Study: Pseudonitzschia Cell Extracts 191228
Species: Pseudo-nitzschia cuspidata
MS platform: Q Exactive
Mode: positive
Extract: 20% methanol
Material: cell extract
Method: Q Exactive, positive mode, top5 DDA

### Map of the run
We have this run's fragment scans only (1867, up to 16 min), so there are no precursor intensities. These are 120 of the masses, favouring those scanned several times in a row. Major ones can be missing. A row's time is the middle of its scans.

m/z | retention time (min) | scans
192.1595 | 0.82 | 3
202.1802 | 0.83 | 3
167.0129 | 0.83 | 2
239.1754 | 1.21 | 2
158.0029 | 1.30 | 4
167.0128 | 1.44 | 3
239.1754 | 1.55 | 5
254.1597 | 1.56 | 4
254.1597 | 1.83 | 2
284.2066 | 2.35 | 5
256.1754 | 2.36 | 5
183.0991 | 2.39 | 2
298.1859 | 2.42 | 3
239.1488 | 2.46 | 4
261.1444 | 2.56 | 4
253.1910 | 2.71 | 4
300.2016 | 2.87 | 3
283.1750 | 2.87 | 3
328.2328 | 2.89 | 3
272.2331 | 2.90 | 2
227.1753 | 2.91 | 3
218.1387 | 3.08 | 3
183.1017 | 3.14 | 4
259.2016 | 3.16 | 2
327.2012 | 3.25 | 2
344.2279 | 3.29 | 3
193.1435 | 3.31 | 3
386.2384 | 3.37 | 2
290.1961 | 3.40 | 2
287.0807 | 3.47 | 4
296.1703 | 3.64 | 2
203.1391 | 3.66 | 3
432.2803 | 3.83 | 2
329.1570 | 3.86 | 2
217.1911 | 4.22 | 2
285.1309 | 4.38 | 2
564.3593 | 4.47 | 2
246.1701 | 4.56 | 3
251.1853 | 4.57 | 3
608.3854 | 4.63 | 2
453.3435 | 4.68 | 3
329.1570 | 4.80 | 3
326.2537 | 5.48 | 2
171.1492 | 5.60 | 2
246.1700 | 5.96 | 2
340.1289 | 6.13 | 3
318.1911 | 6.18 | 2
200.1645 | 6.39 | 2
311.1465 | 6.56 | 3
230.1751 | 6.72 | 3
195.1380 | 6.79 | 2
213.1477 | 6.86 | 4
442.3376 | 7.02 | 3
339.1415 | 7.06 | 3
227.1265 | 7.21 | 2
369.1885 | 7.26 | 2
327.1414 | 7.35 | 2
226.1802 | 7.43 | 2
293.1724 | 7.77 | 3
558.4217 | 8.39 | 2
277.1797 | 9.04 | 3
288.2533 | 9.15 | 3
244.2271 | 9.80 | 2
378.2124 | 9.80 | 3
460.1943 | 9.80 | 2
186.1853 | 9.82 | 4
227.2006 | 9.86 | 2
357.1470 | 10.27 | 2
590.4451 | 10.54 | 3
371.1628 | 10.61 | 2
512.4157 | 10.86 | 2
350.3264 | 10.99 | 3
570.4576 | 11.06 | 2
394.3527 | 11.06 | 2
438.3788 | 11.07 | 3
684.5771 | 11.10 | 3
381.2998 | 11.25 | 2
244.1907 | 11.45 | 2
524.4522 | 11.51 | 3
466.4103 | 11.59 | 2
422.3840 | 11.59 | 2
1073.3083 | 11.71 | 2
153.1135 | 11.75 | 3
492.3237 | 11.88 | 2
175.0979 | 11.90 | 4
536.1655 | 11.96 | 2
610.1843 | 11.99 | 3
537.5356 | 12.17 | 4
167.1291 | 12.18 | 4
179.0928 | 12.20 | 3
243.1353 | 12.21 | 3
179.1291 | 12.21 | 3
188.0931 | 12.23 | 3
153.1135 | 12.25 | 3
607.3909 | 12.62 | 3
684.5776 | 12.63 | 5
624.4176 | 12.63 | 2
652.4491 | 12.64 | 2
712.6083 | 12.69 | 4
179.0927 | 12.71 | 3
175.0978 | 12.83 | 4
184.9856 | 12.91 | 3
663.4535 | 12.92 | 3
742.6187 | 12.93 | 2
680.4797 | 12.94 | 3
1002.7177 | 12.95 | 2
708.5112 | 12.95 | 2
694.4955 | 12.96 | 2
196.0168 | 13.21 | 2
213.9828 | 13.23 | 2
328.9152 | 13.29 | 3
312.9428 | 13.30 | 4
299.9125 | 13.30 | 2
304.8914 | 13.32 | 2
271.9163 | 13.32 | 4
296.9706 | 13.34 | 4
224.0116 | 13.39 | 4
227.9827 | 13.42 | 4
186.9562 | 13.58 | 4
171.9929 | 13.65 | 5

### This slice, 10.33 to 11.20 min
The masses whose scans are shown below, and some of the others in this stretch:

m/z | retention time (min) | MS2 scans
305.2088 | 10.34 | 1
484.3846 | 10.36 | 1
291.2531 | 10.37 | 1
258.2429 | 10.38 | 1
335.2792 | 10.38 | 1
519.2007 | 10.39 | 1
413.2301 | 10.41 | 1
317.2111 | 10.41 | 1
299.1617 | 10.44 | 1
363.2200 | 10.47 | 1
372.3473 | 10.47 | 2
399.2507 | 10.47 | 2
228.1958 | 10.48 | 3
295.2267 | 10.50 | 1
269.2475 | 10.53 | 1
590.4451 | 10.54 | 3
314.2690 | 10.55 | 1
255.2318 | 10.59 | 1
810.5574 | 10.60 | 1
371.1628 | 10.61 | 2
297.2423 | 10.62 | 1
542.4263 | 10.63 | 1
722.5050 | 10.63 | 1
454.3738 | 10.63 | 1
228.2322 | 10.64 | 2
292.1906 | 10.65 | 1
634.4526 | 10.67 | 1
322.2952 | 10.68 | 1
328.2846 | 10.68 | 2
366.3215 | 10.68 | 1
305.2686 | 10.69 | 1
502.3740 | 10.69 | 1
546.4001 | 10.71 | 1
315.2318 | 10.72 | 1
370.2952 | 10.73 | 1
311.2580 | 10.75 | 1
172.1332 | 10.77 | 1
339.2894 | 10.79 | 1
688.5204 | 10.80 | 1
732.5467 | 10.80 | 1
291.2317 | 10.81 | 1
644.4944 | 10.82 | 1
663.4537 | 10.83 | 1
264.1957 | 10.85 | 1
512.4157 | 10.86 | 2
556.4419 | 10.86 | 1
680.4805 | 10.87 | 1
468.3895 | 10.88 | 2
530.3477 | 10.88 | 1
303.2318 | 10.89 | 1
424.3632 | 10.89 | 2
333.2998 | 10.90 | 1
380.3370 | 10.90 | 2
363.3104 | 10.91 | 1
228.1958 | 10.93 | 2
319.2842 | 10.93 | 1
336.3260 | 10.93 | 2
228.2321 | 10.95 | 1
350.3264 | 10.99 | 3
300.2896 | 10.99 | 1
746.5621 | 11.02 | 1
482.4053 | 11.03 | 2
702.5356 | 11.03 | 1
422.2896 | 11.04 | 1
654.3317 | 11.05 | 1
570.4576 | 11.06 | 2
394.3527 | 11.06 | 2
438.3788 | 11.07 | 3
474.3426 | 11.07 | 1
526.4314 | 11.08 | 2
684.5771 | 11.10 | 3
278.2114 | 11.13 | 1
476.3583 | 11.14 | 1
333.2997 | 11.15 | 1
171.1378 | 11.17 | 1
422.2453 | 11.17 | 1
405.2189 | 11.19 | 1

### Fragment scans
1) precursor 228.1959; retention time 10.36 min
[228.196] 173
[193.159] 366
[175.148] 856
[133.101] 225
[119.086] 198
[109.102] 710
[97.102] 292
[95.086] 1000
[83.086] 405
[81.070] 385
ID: Ion formula C13H26NO2+; adduct and structure open. Likely class: Fatty Acyls.
Fragment ions: m/z 228.196 precursor; m/z 193.159 C13H21O+ (H2O + NH3 lost); m/z 175.148 C13H19+ (2 H2O + NH3 lost); m/z 133.101 C10H13+; m/z 119.086 C9H11+; m/z 109.102 C8H13+ (C5H13NO2 lost); m/z 97.102 C7H13+ (C6H13NO2 lost); m/z 95.086 C7H11+ (C6H15NO2 lost); m/z 83.086 C6H11+ (C7H15NO2 lost); m/z 81.070 C6H9+ (C7H17NO2 lost)

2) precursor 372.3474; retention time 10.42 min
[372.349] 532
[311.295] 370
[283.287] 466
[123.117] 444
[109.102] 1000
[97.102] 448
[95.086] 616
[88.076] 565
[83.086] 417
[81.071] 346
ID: Ion formula C22H46NO3+; adduct and structure open. Likely class: Fatty Acyls.
Fragment ions: m/z 372.349 precursor; m/z 311.295 C20H39O2+ (C2H7NO lost); m/z 123.117 C9H15+; m/z 109.102 C8H13+; m/z 97.102 C7H13+; m/z 95.086 C7H11+; m/z 83.086 C6H11+; m/z 81.071 C6H9+

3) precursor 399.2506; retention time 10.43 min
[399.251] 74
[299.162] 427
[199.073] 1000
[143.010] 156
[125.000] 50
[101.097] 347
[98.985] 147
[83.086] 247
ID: Putatively Tri(butoxyethyl)phosphate (C18H39O7P, [M+H]+): CCCCOCCOP(=O)(OCCOCCCC)OCCOCCCC. Compound class: Organic acids and derivatives / Organic phosphoric acids and derivatives.
Fragment ions: m/z 399.251 precursor; m/z 299.162 C12H28O6P+ from *OP(=O)(OCCOCCCC)OCCOCCCC; m/z 199.073 C6H16O5P+; m/z 143.010 C2H8O5P+; m/z 125.000 C2H6O4P+; m/z 101.097 C6H13O+ from *CCOCCCC; m/z 98.985 H4O4P+; m/z 83.086 C6H11+

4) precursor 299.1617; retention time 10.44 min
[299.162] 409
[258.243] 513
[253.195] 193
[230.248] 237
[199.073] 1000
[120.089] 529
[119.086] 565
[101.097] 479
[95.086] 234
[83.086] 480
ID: Ion formula C17H24NaO3+; adduct and structure open. This ion alone may not settle the call.
Fragment ions: m/z 299.162 precursor; m/z 199.073 C11H12NaO2+ (C6H12O lost); m/z 119.086 C9H11+ (C8H13NaO3 lost); m/z 101.097 C6H13O+ (C11H11NaO2 lost); m/z 95.086 C7H11+; m/z 83.086 C6H11+

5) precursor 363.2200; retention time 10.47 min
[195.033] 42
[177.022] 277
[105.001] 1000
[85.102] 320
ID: C18H35O5S+; most likely C18H34O5S as [M+H]+. No structure assigned. Likely class: Carboxylic acids and derivatives.
Fragment ions: m/z 195.033 C6H11O5S+ (C12H24 lost); m/z 177.022 C6H9O4S+ (C12H26O lost); m/z 105.001 C3H5O2S+; m/z 85.102 C6H13+
Chance of each structure for C18H34O5S [M+H]+: CCCCCCCCCCCCOC(=O)CCS(=O)CCC(=O)O (in silico) (0.12); none of these (0.88)

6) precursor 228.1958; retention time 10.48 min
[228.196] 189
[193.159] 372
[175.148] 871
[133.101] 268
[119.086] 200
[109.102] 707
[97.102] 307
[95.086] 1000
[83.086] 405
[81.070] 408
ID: Ion formula C13H26NO2+; adduct and structure open. Likely class: Fatty Acyls.
Fragment ions: m/z 228.196 precursor; m/z 193.159 C13H21O+ (H2O + NH3 lost); m/z 175.148 C13H19+ (2 H2O + NH3 lost); m/z 133.101 C10H13+; m/z 119.086 C9H11+; m/z 109.102 C8H13+ (C5H13NO2 lost); m/z 97.102 C7H13+ (C6H13NO2 lost); m/z 95.086 C7H11+ (C6H15NO2 lost); m/z 83.086 C6H11+ (C7H15NO2 lost); m/z 81.070 C6H9+ (C7H17NO2 lost)

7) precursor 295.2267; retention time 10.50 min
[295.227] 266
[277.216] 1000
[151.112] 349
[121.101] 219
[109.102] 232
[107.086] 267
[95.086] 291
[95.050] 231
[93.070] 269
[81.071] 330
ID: C18H31O3+; most likely C18H30O3 as [M+H]+. No structure assigned.
Fragment ions: m/z 295.227 precursor; m/z 277.216 C18H29O2+ (H2O lost); m/z 151.112 C10H15O+ (C8H16O2 lost); m/z 121.101 C9H13+ (C9H18O3 lost); m/z 109.102 C8H13+ (C10H18O3 lost); m/z 107.086 C8H11+ (C10H20O3 lost); m/z 95.086 C7H11+; m/z 95.050 C6H7O+; m/z 93.070 C7H9+; m/z 81.071 C6H9+

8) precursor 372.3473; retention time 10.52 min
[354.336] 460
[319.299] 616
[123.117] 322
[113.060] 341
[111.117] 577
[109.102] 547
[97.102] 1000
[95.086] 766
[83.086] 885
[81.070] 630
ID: Ion formula C22H46NO3+; adduct and structure open.
Fragment ions: m/z 123.117 C9H15+; m/z 113.060 C6H9O2+; m/z 111.117 C8H15+; m/z 109.102 C8H13+; m/z 97.102 C7H13+; m/z 95.086 C7H11+; m/z 83.086 C6H11+; m/z 81.070 C6H9+

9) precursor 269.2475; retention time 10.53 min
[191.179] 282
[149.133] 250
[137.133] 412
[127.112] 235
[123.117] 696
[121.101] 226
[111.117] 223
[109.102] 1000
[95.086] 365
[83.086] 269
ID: C17H33O2+; most likely C17H32O2 as [M+H]+. No structure assigned.
Fragment ions: m/z 191.179 C14H23+; m/z 137.133 C10H17+ (C7H16O2 lost); m/z 127.112 C8H15O+ (C9H18O lost); m/z 123.117 C9H15+ (C8H18O2 lost); m/z 121.101 C9H13+; m/z 111.117 C8H15+ (C9H18O2 lost); m/z 109.102 C8H13+ (C9H20O2 lost); m/z 95.086 C7H11+ (C10H22O2 lost); m/z 83.086 C6H11+ (C11H22O2 lost)

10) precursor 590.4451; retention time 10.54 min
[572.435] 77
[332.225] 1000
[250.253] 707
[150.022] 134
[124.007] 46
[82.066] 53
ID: C32H64NO6S+; most likely C32H63NO6S as [M+H]+. No structure assigned. Likely class: Fatty Acyls.
Fragment ions: m/z 572.435 C32H62NO5S+ (H2O lost); m/z 332.225 C17H34NO3S+; m/z 250.253 C17H32N+; m/z 150.022 C4H8NO3S+; m/z 124.007 C2H6NO3S+; m/z 82.066 C5H8N+
Chance of each structure: CC(C)CCCCCCCCCC=CC(O)C(CS(=O)(=O)O)NC(=O)C(O)CCCCCCCCCCC(C)C as [M+H]+ (0.44); CCCCCCCCCCCCC=CC(O)C(CS(=O)(=O)O)NC(=O)C(O)CCCCCCCCCCCCC as [M+H]+ (0.10); RIF-1, CC(C)CCCCCCCCCCC(O)C(=O)NC(CS(=O)(=O)O)C(O)CC(O)CCCCCCCCCC(C)C as [M+H-H2O]+ (0.03); none of these (0.43)

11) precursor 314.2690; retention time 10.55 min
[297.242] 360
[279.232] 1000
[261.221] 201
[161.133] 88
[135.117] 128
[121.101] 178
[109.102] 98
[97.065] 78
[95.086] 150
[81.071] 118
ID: Ion formula C18H36NO3+; adduct and structure open.
Fragment ions: m/z 297.242 C18H33O3+ (NH3 lost); m/z 279.232 C18H31O2+ (H2O + NH3 lost); m/z 261.221 C18H29O+ (2 H2O + NH3 lost); m/z 161.133 C12H17+; m/z 135.117 C10H15+; m/z 121.101 C9H13+; m/z 109.102 C8H13+; m/z 97.065 C6H9O+; m/z 95.086 C7H11+; m/z 81.071 C6H9+

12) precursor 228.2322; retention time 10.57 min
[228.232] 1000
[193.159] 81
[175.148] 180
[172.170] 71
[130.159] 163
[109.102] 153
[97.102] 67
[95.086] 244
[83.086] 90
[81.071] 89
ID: C14H30NO+; most likely C14H29NO as [M+H]+. No structure assigned.
Fragment ions: m/z 228.232 precursor; m/z 172.170 C10H22NO+ (C4H8 lost); m/z 130.159 C8H20N+ (C6H10O lost); m/z 109.102 C8H13+; m/z 97.102 C7H13+ (C7H17NO lost); m/z 95.086 C7H11+; m/z 83.086 C6H11+ (C8H19NO lost); m/z 81.071 C6H9+
Chance of each structure for C14H29NO [M+H]+: 2-aminotetradec-3-en-1-ol, CCCCCCCCCCC=CC(N)CO (0.27); none of these (0.73)

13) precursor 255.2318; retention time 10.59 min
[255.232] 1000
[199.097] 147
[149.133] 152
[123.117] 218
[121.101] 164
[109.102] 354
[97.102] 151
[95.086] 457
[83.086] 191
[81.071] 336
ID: Ion formula C16H31O2+; adduct and structure open.
Fragment ions: m/z 255.232 precursor; m/z 123.117 C9H15+ (C7H16O2 lost); m/z 121.101 C9H13+; m/z 109.102 C8H13+ (C8H18O2 lost); m/z 97.102 C7H13+ (C9H18O2 lost); m/z 95.086 C7H11+ (C9H20O2 lost); m/z 83.086 C6H11+ (C10H20O2 lost); m/z 81.071 C6H9+ (C10H22O2 lost)

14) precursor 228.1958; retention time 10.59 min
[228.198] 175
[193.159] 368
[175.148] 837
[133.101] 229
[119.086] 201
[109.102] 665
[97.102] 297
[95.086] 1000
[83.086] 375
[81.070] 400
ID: Ion formula C13H26NO2+; adduct and structure open. Likely class: Fatty Acyls.
Fragment ions: m/z 228.198 precursor; m/z 193.159 C13H21O+ (H2O + NH3 lost); m/z 175.148 C13H19+ (2 H2O + NH3 lost); m/z 133.101 C10H13+; m/z 119.086 C9H11+; m/z 109.102 C8H13+ (C5H13NO2 lost); m/z 97.102 C7H13+ (C6H13NO2 lost); m/z 95.086 C7H11+ (C6H15NO2 lost); m/z 83.086 C6H11+ (C7H15NO2 lost); m/z 81.070 C6H9+ (C7H17NO2 lost)

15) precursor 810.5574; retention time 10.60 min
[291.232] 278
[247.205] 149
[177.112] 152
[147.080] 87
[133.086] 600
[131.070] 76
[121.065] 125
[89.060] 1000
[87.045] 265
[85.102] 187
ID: [M+NH4]+ of C41H76O14; a weak lead is CCCCCCCCCc1ccc(OCCOCCOCCOCCOCCOCCOCCOCCOCCOCCOCCOCCOCCO)cc1 or something close to it.
Fragment ions: m/z 291.232 C19H31O2+; m/z 247.205 C17H27O+; m/z 177.112 C8H17O4+; m/z 147.080 C10H11O+; m/z 133.086 C6H13O3+; m/z 131.070 C6H11O3+; m/z 121.065 C8H9O+; m/z 89.060 C4H9O2+; m/z 87.045 C4H7O2+; m/z 85.102 C6H13+
Chance of each structure for C41H76O14 [M+NH4]+: CCCCCCCCCc1ccc(OCCOCCOCCOCCOCCOCCOCCOCCOCCOCCOCCOCCOCCO)cc1 (0.23); CCCCCCC(C)(C)c1ccc(OCCOCCOCCOCCOCCOCCOCCOCCOCCOCCOCCOCCOCCO)cc1 (0.05); CCC(C)CCC(CC)c1ccc(OCCOCCOCCOCCOCCOCCOCCOCCOCCOCCOCCOCCOCCO)cc1 (0.05); CCCCCC(C)(CC)c1ccc(OCCOCCOCCOCCOCCOCCOCCOCCOCCOCCOCCOCCOCCO)cc1 (0.03); none of these (0.64)

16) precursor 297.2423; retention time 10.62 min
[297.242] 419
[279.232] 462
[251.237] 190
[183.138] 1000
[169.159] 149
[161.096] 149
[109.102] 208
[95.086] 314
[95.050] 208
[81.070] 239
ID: Ion formula C18H33O3+; adduct and structure open.
Fragment ions: m/z 297.242 precursor; m/z 279.232 C18H31O2+ (H2O lost); m/z 251.237 C17H31O+ (CH2O2 lost); m/z 183.138 C11H19O2+ (C7H14O lost); m/z 169.159 C11H21O+ (C7H12O2 lost); m/z 161.096 C11H13O+; m/z 109.102 C8H13+ (C10H20O3 lost); m/z 95.086 C7H11+; m/z 95.050 C6H7O+; m/z 81.070 C6H9+

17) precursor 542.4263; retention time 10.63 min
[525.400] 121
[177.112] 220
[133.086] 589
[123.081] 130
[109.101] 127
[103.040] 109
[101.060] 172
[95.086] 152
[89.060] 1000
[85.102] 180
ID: C27H60NO9+; most likely C27H56O9 as [M+NH4]+. No structure assigned.
Fragment ions: m/z 525.400 C27H57O9+ (NH3 lost); m/z 177.112 C8H17O4+; m/z 133.086 C6H13O3+; m/z 123.081 C8H11O+; m/z 109.101 C8H13+; m/z 103.040 C4H7O3+; m/z 101.060 C5H9O2+; m/z 95.086 C7H11+; m/z 89.060 C4H9O2+; m/z 85.102 C6H13+
Chance of each structure for C27H56O9 [M+NH4]+: CCCCCCCCCCCOCCOCCOCCOCCOCCOCCOCCOCCO (0.52); none of these (0.48)

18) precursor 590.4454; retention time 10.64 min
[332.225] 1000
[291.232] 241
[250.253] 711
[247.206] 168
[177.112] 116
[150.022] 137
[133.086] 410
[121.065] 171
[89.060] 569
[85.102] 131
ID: By mass alone: 133.086 C6H13O3+, 121.065 C8H9O+, 89.060 C4H9O2+, 85.102 C6H13+. Possible markers: 133.086 (polyethylene glycol unit), 89.060 (polyethylene glycol unit).

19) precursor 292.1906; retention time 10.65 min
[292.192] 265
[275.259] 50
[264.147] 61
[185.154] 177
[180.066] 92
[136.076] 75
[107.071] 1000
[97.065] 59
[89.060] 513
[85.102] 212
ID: Ion formula C17H26NO3+; adduct and structure open.
Fragment ions: m/z 292.192 precursor; m/z 185.154 C11H21O2+ (C6H5NO lost); m/z 180.066 C9H10NO3+ (C8H16 lost); m/z 136.076 C8H10NO+ (C9H16O2 lost); m/z 107.071 C4H11O3+ (C13H15N lost); m/z 97.065 C6H9O+ (C11H17NO2 lost); m/z 85.102 C6H13+

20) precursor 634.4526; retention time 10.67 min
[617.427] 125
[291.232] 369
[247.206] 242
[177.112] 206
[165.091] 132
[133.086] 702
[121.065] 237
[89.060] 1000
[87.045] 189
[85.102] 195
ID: Nonoxynol-9, C33H60O10, [M+NH4]+, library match (level 2). SMILES CCCCCCCCCc1ccc(OCCOCCOCCOCCOCCOCCOCCOCCOCCO)cc1. Belongs to Benzenoids / Phenol ethers.
Fragment ions: m/z 617.427 C33H61O10+ (NH3 lost); m/z 247.206 C17H27O+ from *CCOc1ccc(CCCCCCCCC)cc1; m/z 177.112 C8H17O4+ from *CCOCCOCCOCCO; m/z 165.091 C10H13O2+; m/z 133.086 C6H13O3+ from *CCOCCOCCO; m/z 121.065 C8H9O+; m/z 89.060 C4H9O2+ from *CCOCCO; m/z 87.045 C4H7O2+; m/z 85.102 C6H13+ from *CCCCCC

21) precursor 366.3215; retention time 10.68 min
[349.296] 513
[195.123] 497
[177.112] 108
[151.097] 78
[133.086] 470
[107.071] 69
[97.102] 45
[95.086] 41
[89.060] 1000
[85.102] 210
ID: C19H44NO5+; most likely C19H40O5 as [M+NH4]+. No structure assigned. Likely class: Organooxygen compounds.
Fragment ions: m/z 349.296 C19H41O5+ (NH3 lost); m/z 195.123 C8H19O5+ (C11H25N lost); m/z 151.097 C6H15O4+; m/z 107.071 C4H11O3+; m/z 97.102 C7H13+; m/z 95.086 C7H11+; m/z 85.102 C6H13+
Chance of each structure for C19H40O5 [M+NH4]+: 2-[2-[2-(2-undecoxyethoxy)ethoxy]ethoxy]ethanol, CCCCCCCCCCCOCCOCCOCCOCCO (0.49); none of these (0.51)

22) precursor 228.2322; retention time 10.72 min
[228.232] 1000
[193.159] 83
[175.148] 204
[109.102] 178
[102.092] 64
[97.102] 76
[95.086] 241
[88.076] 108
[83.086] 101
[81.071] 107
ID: C14H30NO+; most likely C14H29NO as [M+H]+. No structure assigned.
Fragment ions: m/z 228.232 precursor; m/z 109.102 C8H13+; m/z 102.092 C5H12NO+ (C9H18 lost); m/z 97.102 C7H13+ (C7H17NO lost); m/z 95.086 C7H11+; m/z 88.076 C4H10NO+ (C10H20 lost); m/z 83.086 C6H11+ (C8H19NO lost); m/z 81.071 C6H9+
Chance of each structure for C14H29NO [M+H]+: 2-aminotetradec-3-en-1-ol, CCCCCCCCCCC=CC(N)CO (0.27); none of these (0.73)

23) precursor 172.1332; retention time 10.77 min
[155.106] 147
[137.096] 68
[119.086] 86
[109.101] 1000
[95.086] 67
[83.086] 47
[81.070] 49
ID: C9H18NO2+; most likely C9H14O2 as [M+NH4]+. No structure assigned.
Fragment ions: m/z 155.106 C9H15O2+ (NH3 lost); m/z 137.096 C9H13O+ (H2O + NH3 lost); m/z 119.086 C9H11+ (2 H2O + NH3 lost); m/z 109.101 C8H13+ (CH5NO2 lost); m/z 95.086 C7H11+ (C2H7NO2 lost); m/z 83.086 C6H11+ (C3H7NO2 lost); m/z 81.070 C6H9+ (C3H9NO2 lost)

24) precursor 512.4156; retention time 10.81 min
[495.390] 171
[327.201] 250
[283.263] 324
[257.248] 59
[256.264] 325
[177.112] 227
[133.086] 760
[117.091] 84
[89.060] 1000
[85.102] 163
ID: Ion formula C26H58NO8+; adduct and structure open. Likely class: Organooxygen compounds.
Fragment ions: m/z 495.390 C26H55O8+ (NH3 lost); m/z 327.201 C14H31O8+ (C12H27N lost); m/z 257.248 C16H33O2+; m/z 256.264 C16H34NO+; m/z 177.112 C8H17O4+; m/z 133.086 C6H13O3+; m/z 117.091 C6H13O2+; m/z 89.060 C4H9O2+; m/z 85.102 C6H13+

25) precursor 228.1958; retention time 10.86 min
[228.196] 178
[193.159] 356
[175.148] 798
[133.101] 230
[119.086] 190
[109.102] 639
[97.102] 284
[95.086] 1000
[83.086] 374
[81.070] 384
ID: Ion formula C13H26NO2+; adduct and structure open. Likely class: Fatty Acyls.
Fragment ions: m/z 228.196 precursor; m/z 193.159 C13H21O+ (H2O + NH3 lost); m/z 175.148 C13H19+ (2 H2O + NH3 lost); m/z 133.101 C10H13+; m/z 119.086 C9H11+; m/z 109.102 C8H13+ (C5H13NO2 lost); m/z 97.102 C7H13+ (C6H13NO2 lost); m/z 95.086 C7H11+ (C6H15NO2 lost); m/z 83.086 C6H11+ (C7H15NO2 lost); m/z 81.070 C6H9+ (C7H17NO2 lost)

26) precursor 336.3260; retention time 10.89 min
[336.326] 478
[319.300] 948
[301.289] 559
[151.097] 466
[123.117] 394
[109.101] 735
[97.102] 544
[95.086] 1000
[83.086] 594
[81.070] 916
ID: C22H42NO+; most likely C22H41NO as [M+H]+. No structure assigned.
Fragment ions: m/z 336.326 precursor; m/z 319.300 C22H39O+ (NH3 lost); m/z 123.117 C9H15+; m/z 109.101 C8H13+; m/z 97.102 C7H13+; m/z 95.086 C7H11+; m/z 83.086 C6H11+; m/z 81.070 C6H9+

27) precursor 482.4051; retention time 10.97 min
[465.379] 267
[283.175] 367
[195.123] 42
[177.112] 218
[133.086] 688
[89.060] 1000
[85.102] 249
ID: C25H56NO7+; most likely C25H52O7 as [M+NH4]+. No structure assigned. Likely class: Organooxygen compounds.
Fragment ions: m/z 465.379 C25H53O7+ (NH3 lost); m/z 283.175 C12H27O7+ (C13H29N lost); m/z 195.123 C8H19O5+; m/z 85.102 C6H13+

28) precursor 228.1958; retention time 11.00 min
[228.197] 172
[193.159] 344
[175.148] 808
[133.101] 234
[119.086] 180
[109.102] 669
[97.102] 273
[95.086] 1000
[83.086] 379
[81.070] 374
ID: Ion formula C13H26NO2+; adduct and structure open.
Fragment ions: m/z 228.197 precursor; m/z 193.159 C13H21O+ (H2O + NH3 lost); m/z 175.148 C13H19+ (2 H2O + NH3 lost); m/z 133.101 C10H13+; m/z 119.086 C9H11+; m/z 109.102 C8H13+ (C5H13NO2 lost); m/z 97.102 C7H13+ (C6H13NO2 lost); m/z 95.086 C7H11+ (C6H15NO2 lost); m/z 83.086 C6H11+ (C7H15NO2 lost); m/z 81.070 C6H9+ (C7H17NO2 lost)

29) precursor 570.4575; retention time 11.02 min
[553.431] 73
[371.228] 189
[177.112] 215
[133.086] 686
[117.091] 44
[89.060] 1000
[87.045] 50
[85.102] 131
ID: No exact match. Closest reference: Polidocanol, CCCCCCCCCCCCOCCOCCOCCOCCOCCOCCOCCOCCOCCO ([M+NH4]+ 600.4681), shifted by -30.0106 (-CH2O). 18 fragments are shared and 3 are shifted. Likely C29H60O9, observed as [M+NH4]+. The scaffold is a hypothesis.
Fragment ions: m/z 371.228 C16H35O9+ (C13H29N lost); m/z 177.112 C8H17O4+; m/z 133.086 C6H13O3+; m/z 117.091 C6H13O2+; m/z 89.060 C4H9O2+; m/z 87.045 C4H7O2+; m/z 85.102 C6H13+

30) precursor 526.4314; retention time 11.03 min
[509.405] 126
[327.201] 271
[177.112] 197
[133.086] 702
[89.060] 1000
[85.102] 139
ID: C27H60NO8+; most likely C27H56O8 as [M+NH4]+. No structure assigned. Likely class: Organooxygen compounds.
Fragment ions: m/z 509.405 C27H57O8+ (NH3 lost); m/z 327.201 C14H31O8+ (C13H29N lost); m/z 85.102 C6H13+
Chance of each structure for C27H56O8 [M+NH4]+: CCCCCCCCCCCCCOCCOCCOCCOCCOCCOCCOCCO (0.19); CCCCCCCCCCCC(C)OCCOCCOCCOCCOCCOCCOCCO (in silico) (0.10); none of these (0.71)

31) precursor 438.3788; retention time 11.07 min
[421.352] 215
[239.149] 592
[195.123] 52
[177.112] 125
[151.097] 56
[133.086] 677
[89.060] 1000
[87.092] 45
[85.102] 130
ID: C23H52NO6+; most likely C23H48O6 as [M+NH4]+. No structure assigned. Likely class: Organooxygen compounds.
Fragment ions: m/z 421.352 C23H49O6+ (NH3 lost); m/z 239.149 C10H23O6+ (C13H29N lost); m/z 195.123 C8H19O5+; m/z 151.097 C6H15O4+; m/z 85.102 C6H13+

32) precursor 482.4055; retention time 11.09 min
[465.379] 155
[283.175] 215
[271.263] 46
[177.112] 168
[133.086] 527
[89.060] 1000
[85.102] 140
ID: C25H56NO7+; most likely C25H52O7 as [M+NH4]+. No structure assigned. Likely class: Organooxygen compounds.
Fragment ions: m/z 465.379 C25H53O7+ (NH3 lost); m/z 85.102 C6H13+
Chance of each structure for C25H52O7 [M+NH4]+: CCCCCCCCCCCCCOCCOCCOCCOCCOCCOCCO (0.27); CCCCCCCCCCCC(C)OCCOCCOCCOCCOCCOCCO (in silico) (0.08); none of these (0.65)

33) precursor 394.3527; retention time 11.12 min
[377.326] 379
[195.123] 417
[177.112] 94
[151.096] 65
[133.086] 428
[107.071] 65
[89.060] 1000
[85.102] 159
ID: C21H48NO5+; most likely C21H44O5 as [M+NH4]+. No structure assigned.
Fragment ions: m/z 377.326 C21H45O5+ (NH3 lost); m/z 195.123 C8H19O5+ (C13H29N lost); m/z 151.096 C6H15O4+; m/z 107.071 C4H11O3+; m/z 85.102 C6H13+
Chance of each structure for C21H44O5 [M+NH4]+: 2-[2-[2-(2-tridecoxyethoxy)ethoxy]ethoxy]ethanol, CCCCCCCCCCCCCOCCOCCOCCOCCO (0.13); 2-[2-[2-(2-tridecan-7-yloxyethoxy)ethoxy]ethoxy]ethanol, CCCCCCC(CCCCCC)OCCOCCOCCOCCO (0.06); CCCCCCCCCCCC(C)OCCOCCOCCOCCO (in silico) (0.04); none of these (0.77)

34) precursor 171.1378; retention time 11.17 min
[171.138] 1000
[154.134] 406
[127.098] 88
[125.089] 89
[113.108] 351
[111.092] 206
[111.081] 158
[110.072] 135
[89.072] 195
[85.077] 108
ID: By mass alone: 154.134 C8H16N3+, 113.108 C6H13N2+, 111.092 C6H11N2+, 111.081 C7H11O+.

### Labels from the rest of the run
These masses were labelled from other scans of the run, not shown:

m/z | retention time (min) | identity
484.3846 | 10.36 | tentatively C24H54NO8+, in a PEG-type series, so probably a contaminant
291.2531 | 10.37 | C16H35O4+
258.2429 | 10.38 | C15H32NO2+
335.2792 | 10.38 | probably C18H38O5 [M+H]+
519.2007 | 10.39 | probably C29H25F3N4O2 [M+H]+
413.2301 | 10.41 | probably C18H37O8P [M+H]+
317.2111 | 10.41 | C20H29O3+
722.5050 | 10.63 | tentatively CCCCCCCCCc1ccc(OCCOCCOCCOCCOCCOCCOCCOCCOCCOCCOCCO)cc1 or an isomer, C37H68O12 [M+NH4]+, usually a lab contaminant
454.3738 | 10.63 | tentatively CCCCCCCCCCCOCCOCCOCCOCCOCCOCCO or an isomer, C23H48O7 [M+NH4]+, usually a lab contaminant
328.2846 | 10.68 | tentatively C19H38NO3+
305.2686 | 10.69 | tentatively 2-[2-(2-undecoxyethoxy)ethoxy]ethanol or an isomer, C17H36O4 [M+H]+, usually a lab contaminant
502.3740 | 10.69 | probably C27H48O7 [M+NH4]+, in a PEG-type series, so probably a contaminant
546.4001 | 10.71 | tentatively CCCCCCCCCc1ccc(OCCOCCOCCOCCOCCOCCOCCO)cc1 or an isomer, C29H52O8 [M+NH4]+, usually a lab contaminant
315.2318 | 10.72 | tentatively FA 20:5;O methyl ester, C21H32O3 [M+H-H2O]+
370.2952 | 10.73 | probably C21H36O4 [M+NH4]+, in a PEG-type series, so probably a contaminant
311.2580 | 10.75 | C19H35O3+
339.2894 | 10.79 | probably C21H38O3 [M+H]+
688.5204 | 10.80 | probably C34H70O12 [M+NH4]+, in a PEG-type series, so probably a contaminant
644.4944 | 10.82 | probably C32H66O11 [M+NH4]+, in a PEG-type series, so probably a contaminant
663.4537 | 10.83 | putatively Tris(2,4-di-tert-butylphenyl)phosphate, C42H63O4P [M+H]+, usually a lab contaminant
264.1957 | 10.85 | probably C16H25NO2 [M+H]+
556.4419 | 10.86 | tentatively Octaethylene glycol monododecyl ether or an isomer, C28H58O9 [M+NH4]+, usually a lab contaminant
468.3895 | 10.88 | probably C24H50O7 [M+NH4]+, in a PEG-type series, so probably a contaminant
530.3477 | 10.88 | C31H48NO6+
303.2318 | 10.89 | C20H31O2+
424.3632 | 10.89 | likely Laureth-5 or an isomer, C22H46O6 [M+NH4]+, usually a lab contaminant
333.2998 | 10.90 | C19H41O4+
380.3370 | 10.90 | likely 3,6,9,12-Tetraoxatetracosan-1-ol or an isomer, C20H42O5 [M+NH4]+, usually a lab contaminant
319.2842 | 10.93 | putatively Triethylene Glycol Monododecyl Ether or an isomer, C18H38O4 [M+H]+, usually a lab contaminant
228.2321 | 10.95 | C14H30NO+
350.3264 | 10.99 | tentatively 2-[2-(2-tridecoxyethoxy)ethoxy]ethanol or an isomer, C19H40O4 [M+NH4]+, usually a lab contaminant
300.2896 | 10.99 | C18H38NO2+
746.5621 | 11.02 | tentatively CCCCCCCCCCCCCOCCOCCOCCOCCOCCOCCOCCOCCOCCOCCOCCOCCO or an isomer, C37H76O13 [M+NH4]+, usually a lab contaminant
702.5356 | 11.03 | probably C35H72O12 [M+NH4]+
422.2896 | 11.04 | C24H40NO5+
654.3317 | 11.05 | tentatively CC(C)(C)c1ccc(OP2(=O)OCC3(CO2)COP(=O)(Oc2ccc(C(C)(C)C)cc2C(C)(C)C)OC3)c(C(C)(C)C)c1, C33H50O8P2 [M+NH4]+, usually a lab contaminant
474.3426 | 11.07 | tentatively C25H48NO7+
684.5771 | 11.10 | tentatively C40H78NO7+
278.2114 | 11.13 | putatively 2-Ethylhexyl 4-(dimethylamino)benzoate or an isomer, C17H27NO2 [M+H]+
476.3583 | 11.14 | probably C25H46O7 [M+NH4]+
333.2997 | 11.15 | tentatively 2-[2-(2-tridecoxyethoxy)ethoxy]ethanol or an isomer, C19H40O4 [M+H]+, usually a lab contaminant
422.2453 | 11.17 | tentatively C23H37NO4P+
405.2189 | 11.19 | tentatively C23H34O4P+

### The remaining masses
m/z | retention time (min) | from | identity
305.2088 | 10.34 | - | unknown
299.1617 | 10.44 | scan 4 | probably C17H24NaO3+
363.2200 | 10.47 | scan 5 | probably C18H34O5S [M+H]+
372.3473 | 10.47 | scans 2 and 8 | C22H46NO3+
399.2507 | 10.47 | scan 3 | putatively Tri(butoxyethyl)phosphate, C18H39O7P [M+H]+, usually a lab contaminant
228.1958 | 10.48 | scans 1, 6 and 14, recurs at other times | C13H26NO2+ (perhaps background, or a peak's tail)
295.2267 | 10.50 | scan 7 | probably C18H30O3 [M+H]+
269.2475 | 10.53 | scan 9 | probably C17H32O2 [M+H]+
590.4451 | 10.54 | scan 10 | probably C32H63NO6S [M+H]+
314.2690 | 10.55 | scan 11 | C18H36NO3+
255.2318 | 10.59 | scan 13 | C16H31O2+
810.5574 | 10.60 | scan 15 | tentatively CCCCCCCCCc1ccc(OCCOCCOCCOCCOCCOCCOCCOCCOCCOCCOCCOCCOCCO)cc1 or an isomer, C41H76O14 [M+NH4]+, usually a lab contaminant
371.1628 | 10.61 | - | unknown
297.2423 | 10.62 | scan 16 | C18H33O3+
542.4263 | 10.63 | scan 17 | probably C27H56O9 [M+NH4]+, in a PEG-type series, so probably a contaminant
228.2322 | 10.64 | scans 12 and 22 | probably C14H29NO [M+H]+
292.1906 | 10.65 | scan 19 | C17H26NO3+
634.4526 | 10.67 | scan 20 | putatively Nonoxynol-9, C33H60O10 [M+NH4]+, usually a lab contaminant
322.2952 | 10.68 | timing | probably [M+NH4]+ of the molecule that gives 305.2686 (tentatively 2-[2-(2-undecoxyethoxy)ethoxy]ethanol or an isomer), usually a lab contaminant
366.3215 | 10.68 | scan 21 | probably C19H40O5 [M+NH4]+, in a PEG-type series, so probably a contaminant
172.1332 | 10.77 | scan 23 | probably C9H14O2 [M+NH4]+
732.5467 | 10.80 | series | probably an ethoxylated polymer, one of a series 44.026 Da apart in neutral mass
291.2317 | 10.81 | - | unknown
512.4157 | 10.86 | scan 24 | C26H58NO8+, in a PEG-type series, so probably a contaminant
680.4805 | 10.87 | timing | probably [M+NH4]+ of the molecule that gives 663.4537 (putatively Tris(2,4-di-tert-butylphenyl)phosphate), usually a lab contaminant
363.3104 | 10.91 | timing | probably [M+H]+ of the molecule that gives 380.3370 (likely 3,6,9,12-Tetraoxatetracosan-1-ol or an isomer), usually a lab contaminant
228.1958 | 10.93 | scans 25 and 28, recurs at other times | C13H26NO2+ (perhaps background, or a peak's tail)
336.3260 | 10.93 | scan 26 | probably C22H41NO [M+H]+
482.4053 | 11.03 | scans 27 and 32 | probably C25H52O7 [M+NH4]+, in a PEG-type series, so probably a contaminant
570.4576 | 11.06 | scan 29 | probably C29H60O9 [M+NH4]+, in a PEG-type series, so probably a contaminant
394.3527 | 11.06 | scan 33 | probably C21H44O5 [M+NH4]+, in a PEG-type series, so probably a contaminant
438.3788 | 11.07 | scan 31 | probably C23H48O6 [M+NH4]+, in a PEG-type series, so probably a contaminant
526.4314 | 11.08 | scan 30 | probably C27H56O8 [M+NH4]+, in a PEG-type series, so probably a contaminant
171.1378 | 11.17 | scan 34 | unknown

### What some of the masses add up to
- At 10.69 min, 2 masses probably come from one molecule, tentatively 2-[2-(2-undecoxyethoxy)ethoxy]ethanol or an isomer (C17H36O4), usually a lab contaminant: 305.2686 [M+H]+ and 322.2952 [M+NH4]+.
- At 10.83 min, 2 masses probably come from one molecule, putatively Tris(2,4-di-tert-butylphenyl)phosphate (C42H63O4P), usually a lab contaminant: 663.4537 [M+H]+ and 680.4805 [M+NH4]+.
- At 10.90 min, 2 masses probably come from one molecule, likely 3,6,9,12-Tetraoxatetracosan-1-ol or an isomer (C20H42O5), usually a lab contaminant: 380.3370 [M+NH4]+ and 363.3104 [M+H]+.